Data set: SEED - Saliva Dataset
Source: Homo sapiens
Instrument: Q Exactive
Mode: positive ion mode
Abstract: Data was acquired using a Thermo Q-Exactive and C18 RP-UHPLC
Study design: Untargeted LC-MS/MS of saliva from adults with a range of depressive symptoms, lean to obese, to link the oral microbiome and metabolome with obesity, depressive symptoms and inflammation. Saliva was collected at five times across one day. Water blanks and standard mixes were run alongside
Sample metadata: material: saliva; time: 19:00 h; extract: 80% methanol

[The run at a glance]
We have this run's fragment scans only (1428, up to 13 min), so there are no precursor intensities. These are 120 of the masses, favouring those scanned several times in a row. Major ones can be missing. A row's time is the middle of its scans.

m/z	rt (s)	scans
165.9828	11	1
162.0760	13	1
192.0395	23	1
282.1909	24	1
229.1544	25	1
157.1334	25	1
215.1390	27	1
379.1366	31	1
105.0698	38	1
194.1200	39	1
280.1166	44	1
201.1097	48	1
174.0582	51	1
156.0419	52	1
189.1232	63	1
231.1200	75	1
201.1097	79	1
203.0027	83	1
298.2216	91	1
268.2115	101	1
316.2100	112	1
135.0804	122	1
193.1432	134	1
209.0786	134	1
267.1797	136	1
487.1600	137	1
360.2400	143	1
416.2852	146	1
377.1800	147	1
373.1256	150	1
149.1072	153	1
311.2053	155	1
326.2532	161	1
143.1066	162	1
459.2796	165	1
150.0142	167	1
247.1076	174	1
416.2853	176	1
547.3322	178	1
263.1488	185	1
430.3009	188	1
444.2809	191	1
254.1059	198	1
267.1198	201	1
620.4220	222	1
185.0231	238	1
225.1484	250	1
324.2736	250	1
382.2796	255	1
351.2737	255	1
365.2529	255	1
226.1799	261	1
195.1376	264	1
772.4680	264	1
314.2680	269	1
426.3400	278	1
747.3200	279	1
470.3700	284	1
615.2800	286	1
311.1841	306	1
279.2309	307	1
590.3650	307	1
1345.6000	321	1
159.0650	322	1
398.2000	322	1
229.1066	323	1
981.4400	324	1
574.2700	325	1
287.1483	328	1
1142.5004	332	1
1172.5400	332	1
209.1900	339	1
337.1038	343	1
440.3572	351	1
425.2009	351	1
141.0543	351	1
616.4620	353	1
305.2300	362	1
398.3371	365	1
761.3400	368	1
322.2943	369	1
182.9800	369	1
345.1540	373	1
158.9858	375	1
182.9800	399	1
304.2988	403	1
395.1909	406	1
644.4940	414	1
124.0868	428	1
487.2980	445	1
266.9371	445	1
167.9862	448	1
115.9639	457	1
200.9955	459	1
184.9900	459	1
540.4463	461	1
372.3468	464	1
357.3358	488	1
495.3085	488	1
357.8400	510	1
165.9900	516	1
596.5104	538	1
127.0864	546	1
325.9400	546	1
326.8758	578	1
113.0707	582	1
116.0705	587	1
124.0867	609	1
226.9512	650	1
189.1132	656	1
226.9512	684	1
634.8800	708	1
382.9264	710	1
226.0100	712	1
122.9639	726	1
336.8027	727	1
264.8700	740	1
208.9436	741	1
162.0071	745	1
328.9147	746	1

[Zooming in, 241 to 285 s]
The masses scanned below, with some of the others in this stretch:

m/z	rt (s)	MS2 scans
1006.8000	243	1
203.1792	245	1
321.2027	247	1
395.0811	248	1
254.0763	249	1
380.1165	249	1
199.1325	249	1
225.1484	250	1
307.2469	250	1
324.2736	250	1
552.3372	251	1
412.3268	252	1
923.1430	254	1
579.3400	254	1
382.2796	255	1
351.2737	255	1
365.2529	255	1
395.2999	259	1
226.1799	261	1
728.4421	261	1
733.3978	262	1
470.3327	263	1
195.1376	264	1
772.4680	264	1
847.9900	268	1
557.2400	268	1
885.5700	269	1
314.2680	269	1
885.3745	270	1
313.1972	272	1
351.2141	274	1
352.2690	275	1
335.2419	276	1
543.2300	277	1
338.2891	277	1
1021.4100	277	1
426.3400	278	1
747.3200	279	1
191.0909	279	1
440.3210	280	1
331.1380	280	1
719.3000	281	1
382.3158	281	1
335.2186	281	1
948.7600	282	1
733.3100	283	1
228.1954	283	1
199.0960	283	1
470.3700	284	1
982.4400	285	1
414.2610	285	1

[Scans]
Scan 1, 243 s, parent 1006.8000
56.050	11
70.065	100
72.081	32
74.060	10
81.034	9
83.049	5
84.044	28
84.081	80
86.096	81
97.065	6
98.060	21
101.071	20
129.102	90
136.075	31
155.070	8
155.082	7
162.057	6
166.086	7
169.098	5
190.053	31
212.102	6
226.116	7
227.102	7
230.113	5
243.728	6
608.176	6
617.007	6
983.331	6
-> Small ions: 155.082 C7H11N2O2+, 155.070 C8H11O3+, 136.075 C8H10NO+, 129.102 C6H13N2O+, 101.071 C4H9N2O+, 98.060 C5H8NO+, 97.065 C6H9O+, 86.096 C5H12N+, 84.081 C5H10N+, 84.044 C4H6NO+, 83.049 C5H7O+, 81.034 C5H5O+, 74.060 C3H8NO+, 72.081 C4H10N+, 70.065 C4H8N+, 56.050 C3H6N+.

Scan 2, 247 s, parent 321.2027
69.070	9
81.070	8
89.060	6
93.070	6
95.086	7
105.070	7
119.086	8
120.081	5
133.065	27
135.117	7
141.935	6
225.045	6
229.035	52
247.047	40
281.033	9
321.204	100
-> Small ions: 135.117 C10H15+, 120.081 C8H10N+, 119.086 C9H11+, 105.070 C8H9+, 95.086 C7H11+, 93.070 C7H9+, 89.060 C4H9O2+, 81.070 C6H9+, 69.070 C5H9+.

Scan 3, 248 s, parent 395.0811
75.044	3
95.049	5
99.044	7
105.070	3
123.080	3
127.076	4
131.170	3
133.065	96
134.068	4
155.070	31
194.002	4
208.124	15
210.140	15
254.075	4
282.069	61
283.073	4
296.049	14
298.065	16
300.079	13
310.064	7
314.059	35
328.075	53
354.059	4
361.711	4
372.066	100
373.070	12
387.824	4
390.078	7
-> Small ions: 155.070 C8H11O3+, 99.044 C5H7O2+.

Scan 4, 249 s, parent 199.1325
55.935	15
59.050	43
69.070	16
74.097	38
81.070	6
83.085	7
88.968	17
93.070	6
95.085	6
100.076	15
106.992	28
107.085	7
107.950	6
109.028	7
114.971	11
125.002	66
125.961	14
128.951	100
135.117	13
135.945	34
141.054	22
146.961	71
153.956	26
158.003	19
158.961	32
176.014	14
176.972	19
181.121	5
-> Tentative composition C11H19O3+. Much of the strong signal is not assigned to this ion.

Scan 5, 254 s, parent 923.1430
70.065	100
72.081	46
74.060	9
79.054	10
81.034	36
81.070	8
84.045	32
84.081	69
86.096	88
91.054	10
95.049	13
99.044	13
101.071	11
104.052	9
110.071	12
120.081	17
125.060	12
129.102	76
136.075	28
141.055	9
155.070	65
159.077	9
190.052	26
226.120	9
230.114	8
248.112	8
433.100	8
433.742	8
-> Small ions: 159.077 C6H11N2O3+, 155.070 C8H11O3+, 141.055 C7H9O3+, 136.075 C8H10NO+, 129.102 C6H13N2O+, 125.060 C7H9O2+, 120.081 C8H10N+, 110.071 C5H8N3+, 101.071 C4H9N2O+, 99.044 C5H7O2+, 95.049 C6H7O+, 91.054 C7H7+, 86.096 C5H12N+, 84.081 C5H10N+, 84.045 C4H6NO+, 81.070 C6H9+, 81.034 C5H5O+, 79.054 C6H7+, 74.060 C3H8NO+, 72.081 C4H10N+, 70.065 C4H8N+.

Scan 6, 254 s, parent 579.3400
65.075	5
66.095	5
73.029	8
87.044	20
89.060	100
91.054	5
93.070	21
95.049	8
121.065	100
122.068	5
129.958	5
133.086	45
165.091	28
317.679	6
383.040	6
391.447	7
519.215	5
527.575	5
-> Tentatively OCCOCCOCCOCCOCCOCCOCCOCCOCCOCCOCCOc1ccccc1 (C28H50O12, [M+H]+). Estimated probability 0.67.
Chance of each structure for C28H50O12 [M+H]+:
  OCCOCCOCCOCCOCCOCCOCCOCCOCCOCCOCCOc1ccccc1, p=0.67
  not listed, p=0.33
Fragment ions:
  165.091 C10H13O2+
  133.086 C6H13O3+
  121.065 C8H9O+
  95.049 C6H7O+
  93.070 C7H9+
  91.054 C7H7+
  89.060 C4H9O2+
  87.044 C4H7O2+
  73.029 C3H5O2+

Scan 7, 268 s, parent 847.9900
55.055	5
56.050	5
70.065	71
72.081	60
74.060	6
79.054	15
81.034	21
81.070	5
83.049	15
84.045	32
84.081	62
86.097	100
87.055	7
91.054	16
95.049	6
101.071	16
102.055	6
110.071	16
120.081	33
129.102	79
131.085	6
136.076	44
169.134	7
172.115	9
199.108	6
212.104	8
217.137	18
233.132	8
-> Small ions: 169.134 C9H17N2O+, 136.076 C8H10NO+, 131.085 C10H11+, 129.102 C6H13N2O+, 120.081 C8H10N+, 110.071 C5H8N3+, 102.055 C4H8NO2+, 101.071 C4H9N2O+, 95.049 C6H7O+, 91.054 C7H7+, 87.055 C3H7N2O+, 86.097 C5H12N+, 84.081 C5H10N+, 84.045 C4H6NO+, 83.049 C5H7O+, 81.070 C6H9+, 81.034 C5H5O+, 79.054 C6H7+, 74.060 C3H8NO+, 72.081 C4H10N+, 70.065 C4H8N+, 55.055 C4H7+.

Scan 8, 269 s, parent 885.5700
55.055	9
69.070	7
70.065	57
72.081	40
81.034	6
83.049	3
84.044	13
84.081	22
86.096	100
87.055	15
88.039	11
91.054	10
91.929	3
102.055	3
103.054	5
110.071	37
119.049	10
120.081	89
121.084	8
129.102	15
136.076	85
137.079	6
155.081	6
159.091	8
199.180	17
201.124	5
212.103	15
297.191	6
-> Small ions: 159.091 C10H11N2+, 155.081 C7H11N2O2+, 136.076 C8H10NO+, 129.102 C6H13N2O+, 120.081 C8H10N+, 110.071 C5H8N3+, 103.054 C8H7+, 91.054 C7H7+, 88.039 C3H6NO2+, 87.055 C3H7N2O+, 86.096 C5H12N+, 84.081 C5H10N+, 84.044 C4H6NO+, 81.034 C5H5O+, 72.081 C4H10N+, 70.065 C4H8N+, 69.070 C5H9+, 55.055 C4H7+.

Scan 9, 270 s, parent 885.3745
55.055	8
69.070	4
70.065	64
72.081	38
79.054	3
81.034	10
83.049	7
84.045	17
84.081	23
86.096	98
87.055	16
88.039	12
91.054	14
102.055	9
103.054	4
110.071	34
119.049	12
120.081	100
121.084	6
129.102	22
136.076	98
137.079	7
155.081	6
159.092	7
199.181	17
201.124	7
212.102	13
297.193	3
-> Small ions: 159.092 C10H11N2+, 155.081 C7H11N2O2+, 136.076 C8H10NO+, 129.102 C6H13N2O+, 120.081 C8H10N+, 110.071 C5H8N3+, 102.055 C4H8NO2+, 91.054 C7H7+, 88.039 C3H6NO2+, 87.055 C3H7N2O+, 86.096 C5H12N+, 84.081 C5H10N+, 84.045 C4H6NO+, 83.049 C5H7O+, 81.034 C5H5O+, 72.081 C4H10N+, 70.065 C4H8N+, 55.055 C4H7+.

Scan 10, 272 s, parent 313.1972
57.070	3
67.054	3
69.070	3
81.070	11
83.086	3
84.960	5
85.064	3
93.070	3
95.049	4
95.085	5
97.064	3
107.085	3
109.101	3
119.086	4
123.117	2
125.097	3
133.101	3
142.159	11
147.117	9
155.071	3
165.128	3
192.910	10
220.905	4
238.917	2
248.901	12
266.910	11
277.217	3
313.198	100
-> Small ions: 147.117 C11H15+, 133.101 C10H13+, 123.117 C9H15+, 119.086 C9H11+, 109.101 C8H13+, 107.085 C8H11+, 97.064 C6H9O+, 95.085 C7H11+, 95.049 C6H7O+, 93.070 C7H9+, 85.064 C5H9O+, 83.086 C6H11+, 81.070 C6H9+, 69.070 C5H9+, 67.054 C5H7+, 57.070 C4H9+.

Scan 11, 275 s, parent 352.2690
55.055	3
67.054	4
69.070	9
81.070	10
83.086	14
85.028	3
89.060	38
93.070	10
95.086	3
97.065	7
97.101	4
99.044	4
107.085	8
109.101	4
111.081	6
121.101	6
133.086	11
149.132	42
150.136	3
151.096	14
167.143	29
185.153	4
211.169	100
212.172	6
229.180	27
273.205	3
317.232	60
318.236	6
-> Ion C17H38NO6+, likely [M+NH4]+ of C17H34O6; structure open. Estimated probability 0.99. Likely class: Fatty Acyls.
Chance of each structure for C17H34O6 [M+NH4]+:
  O=C(CCCCCCCCCCO)OCCOCCOCCO (in silico), p=0.12
  not listed, p=0.88
Fragment ions:
  317.232 C17H33O5+ loss of H2O + NH3
  167.143 C11H19O+
  151.096 C6H15O4+
  149.132 C11H17+
  133.086 C6H13O3+
  121.101 C9H13+
  111.081 C7H11O+
  109.101 C8H13+
  107.085 C8H11+
  99.044 C5H7O2+
  97.065 C6H9O+
  93.070 C7H9+
  89.060 C4H9O2+
  83.086 C6H11+
  81.070 C6H9+
  69.070 C5H9+
  67.054 C5H7+

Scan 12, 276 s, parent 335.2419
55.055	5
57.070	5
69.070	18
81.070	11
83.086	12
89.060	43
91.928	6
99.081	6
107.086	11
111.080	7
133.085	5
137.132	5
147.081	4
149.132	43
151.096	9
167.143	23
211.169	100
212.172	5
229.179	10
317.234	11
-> Elutes with scan 11, and the two masses fit one molecule, C17H34O6, as [M+NH4]+ there and [M+H]+ here. That would make the ion C17H35O6+.
Fragment ions:
  229.179 C13H25O3+
  167.143 C11H19O+
  151.096 C6H15O4+
  149.132 C11H17+
  147.081 C10H11O+
  137.132 C10H17+
  133.085 C6H13O3+
  111.080 C7H11O+
  107.086 C8H11+
  99.081 C6H11O+
  89.060 C4H9O2+
  83.086 C6H11+
  81.070 C6H9+
  69.070 C5H9+
  57.070 C4H9+
  55.055 C4H7+

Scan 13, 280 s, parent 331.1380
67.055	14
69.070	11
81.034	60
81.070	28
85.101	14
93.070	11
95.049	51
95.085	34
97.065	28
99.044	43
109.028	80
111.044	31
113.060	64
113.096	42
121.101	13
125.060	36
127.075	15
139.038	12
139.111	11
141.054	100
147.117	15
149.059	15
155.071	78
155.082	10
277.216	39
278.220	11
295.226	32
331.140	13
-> Tentative composition C15H23O8+. Estimated probability 0.59.
Fragment ions:
  331.140 C15H23O8+ (precursor)
  155.071 C8H11O3+
  149.059 C9H9O2+
  147.117 C11H15+
  141.054 C7H9O3+
  139.111 C9H15O+
  139.038 C7H7O3+
  127.075 C7H11O2+
  125.060 C7H9O2+
  121.101 C9H13+
  113.096 C7H13O+
  113.060 C6H9O2+
  111.044 C6H7O2+
  109.028 C6H5O2+
  99.044 C5H7O2+
  97.065 C6H9O+
  95.085 C7H11+
  95.049 C6H7O+
  93.070 C7H9+
  85.101 C6H13+
  81.070 C6H9+
  81.034 C5H5O+
  69.070 C5H9+
  67.055 C5H7+

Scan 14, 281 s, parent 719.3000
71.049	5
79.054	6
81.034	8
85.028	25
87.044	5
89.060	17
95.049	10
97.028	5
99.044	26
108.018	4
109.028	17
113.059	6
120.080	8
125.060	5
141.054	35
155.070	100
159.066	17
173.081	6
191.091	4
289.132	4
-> Small ions: 173.081 C8H13O4+, 155.070 C8H11O3+, 141.054 C7H9O3+, 125.060 C7H9O2+, 120.080 C8H10N+, 113.059 C6H9O2+, 109.028 C6H5O2+, 99.044 C5H7O2+, 95.049 C6H7O+, 89.060 C4H9O2+, 87.044 C4H7O2+, 85.028 C4H5O2+, 81.034 C5H5O+, 79.054 C6H7+.

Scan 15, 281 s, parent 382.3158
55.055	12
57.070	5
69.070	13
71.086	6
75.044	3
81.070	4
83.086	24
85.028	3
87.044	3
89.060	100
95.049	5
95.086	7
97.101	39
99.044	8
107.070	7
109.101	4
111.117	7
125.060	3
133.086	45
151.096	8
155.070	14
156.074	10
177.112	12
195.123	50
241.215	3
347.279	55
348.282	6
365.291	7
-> Ion C19H44NO6+, likely [M+NH4]+ of C19H40O6; structure open. Estimated probability 0.96.
Chance of each structure for C19H40O6 [M+NH4]+:
  CCCCCCCCCC(O)COCCOCCOCCOCCO, p=0.14
  OCCCCCCCCCCCOCCOCCOCCOCCO (in silico), p=0.04
  not listed, p=0.82
Fragment ions:
  347.279 C19H39O5+ loss of H2O + NH3
  195.123 C8H19O5+
  177.112 C8H17O4+
  155.070 C8H11O3+
  151.096 C6H15O4+
  133.086 C6H13O3+
  111.117 C8H15+
  109.101 C8H13+
  107.070 C4H11O3+
  99.044 C5H7O2+
  97.101 C7H13+
  95.086 C7H11+
  95.049 C6H7O+
  89.060 C4H9O2+
  83.086 C6H11+
  71.086 C5H11+
  69.070 C5H9+
  57.070 C4H9+
  55.055 C4H7+

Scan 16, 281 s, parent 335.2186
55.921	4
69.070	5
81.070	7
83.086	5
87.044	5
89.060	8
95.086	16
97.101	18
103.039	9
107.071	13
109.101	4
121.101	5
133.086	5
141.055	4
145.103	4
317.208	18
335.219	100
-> Tentative composition C18H32NaO4+. Another ion of the same compound would help confirm this. Estimated probability 0.80.
Fragment ions:
  335.219 C18H32NaO4+ (precursor)
  317.208 C18H30NaO3+ loss of H2O
  141.055 C7H9O3+
  121.101 C9H13+
  109.101 C8H13+
  107.071 C4H11O3+
  103.039 C4H7O3+
  97.101 C7H13+
  95.086 C7H11+
  87.044 C4H7O2+
  83.086 C6H11+
  81.070 C6H9+
  69.070 C5H9+

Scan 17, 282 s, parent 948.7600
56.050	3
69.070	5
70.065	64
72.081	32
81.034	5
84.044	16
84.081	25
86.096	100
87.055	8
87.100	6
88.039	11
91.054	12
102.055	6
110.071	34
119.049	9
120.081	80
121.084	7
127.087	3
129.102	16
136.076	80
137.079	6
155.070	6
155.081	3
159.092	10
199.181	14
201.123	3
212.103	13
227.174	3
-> Small ions: 159.092 C10H11N2+, 155.070 C8H11O3+, 136.076 C8H10NO+, 129.102 C6H13N2O+, 120.081 C8H10N+, 110.071 C5H8N3+, 102.055 C4H8NO2+, 91.054 C7H7+, 88.039 C3H6NO2+, 87.055 C3H7N2O+, 86.096 C5H12N+, 84.081 C5H10N+, 84.044 C4H6NO+, 81.034 C5H5O+, 72.081 C4H10N+, 70.065 C4H8N+.

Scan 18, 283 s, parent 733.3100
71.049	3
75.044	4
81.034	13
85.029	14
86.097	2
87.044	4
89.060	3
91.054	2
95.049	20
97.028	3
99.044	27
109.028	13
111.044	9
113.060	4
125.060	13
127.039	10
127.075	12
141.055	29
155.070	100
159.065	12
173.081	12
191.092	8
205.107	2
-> Small ions: 173.081 C8H13O4+, 159.065 C7H11O4+, 155.070 C8H11O3+, 141.055 C7H9O3+, 127.075 C7H11O2+, 127.039 C6H7O3+, 125.060 C7H9O2+, 111.044 C6H7O2+, 109.028 C6H5O2+, 99.044 C5H7O2+, 95.049 C6H7O+, 85.029 C4H5O2+, 81.034 C5H5O+. Tentative formulas, best first: C30H53O20+ 0.42.

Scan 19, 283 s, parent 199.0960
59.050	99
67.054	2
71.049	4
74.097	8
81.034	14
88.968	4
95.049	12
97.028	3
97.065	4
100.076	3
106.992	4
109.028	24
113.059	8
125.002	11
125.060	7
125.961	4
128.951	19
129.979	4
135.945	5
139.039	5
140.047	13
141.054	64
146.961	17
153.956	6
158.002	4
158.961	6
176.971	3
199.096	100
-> Ion C10H15O4+, likely [M+H]+ of C10H14O4; structure open. This scan alone may not settle the call. Estimated probability 0.74.
Fragment ions:
  199.096 C10H15O4+ (precursor)
  141.054 C7H9O3+ loss of C3H6O
  140.047 C7H8O3+•
  139.039 C7H7O3+ loss of C3H8O
  125.060 C7H9O2+ loss of C3H6O2
  113.059 C6H9O2+ loss of C4H6O2
  109.028 C6H5O2+ loss of C4H10O2
  97.065 C6H9O+
  95.049 C6H7O+
  81.034 C5H5O+
  71.049 C4H7O+
  59.050 C3H7O+

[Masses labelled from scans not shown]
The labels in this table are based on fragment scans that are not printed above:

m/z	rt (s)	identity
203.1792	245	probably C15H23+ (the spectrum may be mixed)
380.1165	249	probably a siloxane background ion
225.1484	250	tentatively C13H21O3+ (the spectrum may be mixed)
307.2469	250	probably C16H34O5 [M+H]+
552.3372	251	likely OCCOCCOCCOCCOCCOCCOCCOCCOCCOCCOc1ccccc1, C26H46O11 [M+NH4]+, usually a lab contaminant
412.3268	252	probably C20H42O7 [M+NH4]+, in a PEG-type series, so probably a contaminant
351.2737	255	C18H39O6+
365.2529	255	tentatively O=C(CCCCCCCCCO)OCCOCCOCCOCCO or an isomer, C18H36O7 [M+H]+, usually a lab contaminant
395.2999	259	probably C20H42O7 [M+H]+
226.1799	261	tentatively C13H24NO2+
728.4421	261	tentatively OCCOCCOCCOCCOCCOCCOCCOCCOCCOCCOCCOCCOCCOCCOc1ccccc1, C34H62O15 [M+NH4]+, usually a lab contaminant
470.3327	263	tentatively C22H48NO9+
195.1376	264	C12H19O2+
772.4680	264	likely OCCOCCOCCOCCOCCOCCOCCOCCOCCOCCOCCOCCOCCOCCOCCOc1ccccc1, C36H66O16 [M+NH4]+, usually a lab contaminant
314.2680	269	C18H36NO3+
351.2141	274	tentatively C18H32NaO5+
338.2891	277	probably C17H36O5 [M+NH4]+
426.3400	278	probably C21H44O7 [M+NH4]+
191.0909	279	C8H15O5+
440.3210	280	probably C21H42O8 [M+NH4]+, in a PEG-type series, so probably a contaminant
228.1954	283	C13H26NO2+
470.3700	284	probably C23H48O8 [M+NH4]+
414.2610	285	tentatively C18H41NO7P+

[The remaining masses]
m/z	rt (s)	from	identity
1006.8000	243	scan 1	unknown
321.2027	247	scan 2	unknown
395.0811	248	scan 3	unknown
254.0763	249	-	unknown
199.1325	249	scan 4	tentatively C11H19O3+ (the spectrum may be mixed)
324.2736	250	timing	probably [M+NH4]+ of the molecule that gives 307.2469 (C16H34O5)
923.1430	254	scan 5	unknown
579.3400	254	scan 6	tentatively OCCOCCOCCOCCOCCOCCOCCOCCOCCOCCOCCOc1ccccc1, C28H50O12 [M+H]+, usually a lab contaminant
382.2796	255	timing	probably [M+NH4]+ of the molecule that gives 365.2529 (tentatively O=C(CCCCCCCCCO)OCCOCCOCCOCCO or an isomer), usually a lab contaminant
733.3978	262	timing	probably [M+Na]+ of the molecule that gives 728.4421 (C34H62O15), usually a lab contaminant
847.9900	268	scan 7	unknown
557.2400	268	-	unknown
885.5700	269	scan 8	unknown
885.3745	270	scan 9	unknown
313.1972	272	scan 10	unknown
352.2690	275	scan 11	probably C17H34O6 [M+NH4]+, in a PEG-type series, so probably a contaminant
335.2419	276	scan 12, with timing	probably [M+H]+ of the molecule that gives 352.2690 (C17H34O6), in a PEG-type series, so probably a contaminant
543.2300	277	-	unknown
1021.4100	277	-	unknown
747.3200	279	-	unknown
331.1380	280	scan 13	tentatively C15H23O8+
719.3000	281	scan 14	unknown
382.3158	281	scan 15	probably C19H40O6 [M+NH4]+
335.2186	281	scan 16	tentatively C18H32NaO4+
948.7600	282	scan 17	unknown
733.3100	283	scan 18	unknown
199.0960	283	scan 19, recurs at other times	probably C10H14O4 [M+H]+ (perhaps background, or a peak's tail)
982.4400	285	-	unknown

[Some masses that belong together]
- At 250 s, 2 masses probably come from one molecule, C16H34O5: 307.2469 [M+H]+ and 324.2736 [M+NH4]+.
- At 255 s, 2 masses probably come from one molecule, tentatively O=C(CCCCCCCCCO)OCCOCCOCCOCCO or an isomer (C18H36O7), usually a lab contaminant: 365.2529 [M+H]+ and 382.2796 [M+NH4]+.
- At 261 s, 2 masses probably come from one molecule, tentatively OCCOCCOCCOCCOCCOCCOCCOCCOCCOCCOCCOCCOCCOCCOc1ccccc1 (C34H62O15), usually a lab contaminant: 728.4421 [M+NH4]+ and 733.3978 [M+Na]+.
- At 275 s, 2 masses probably come from one molecule, C17H34O6, in a PEG-type series, so probably a contaminant: 352.2690 [M+NH4]+ and 335.2419 [M+H]+.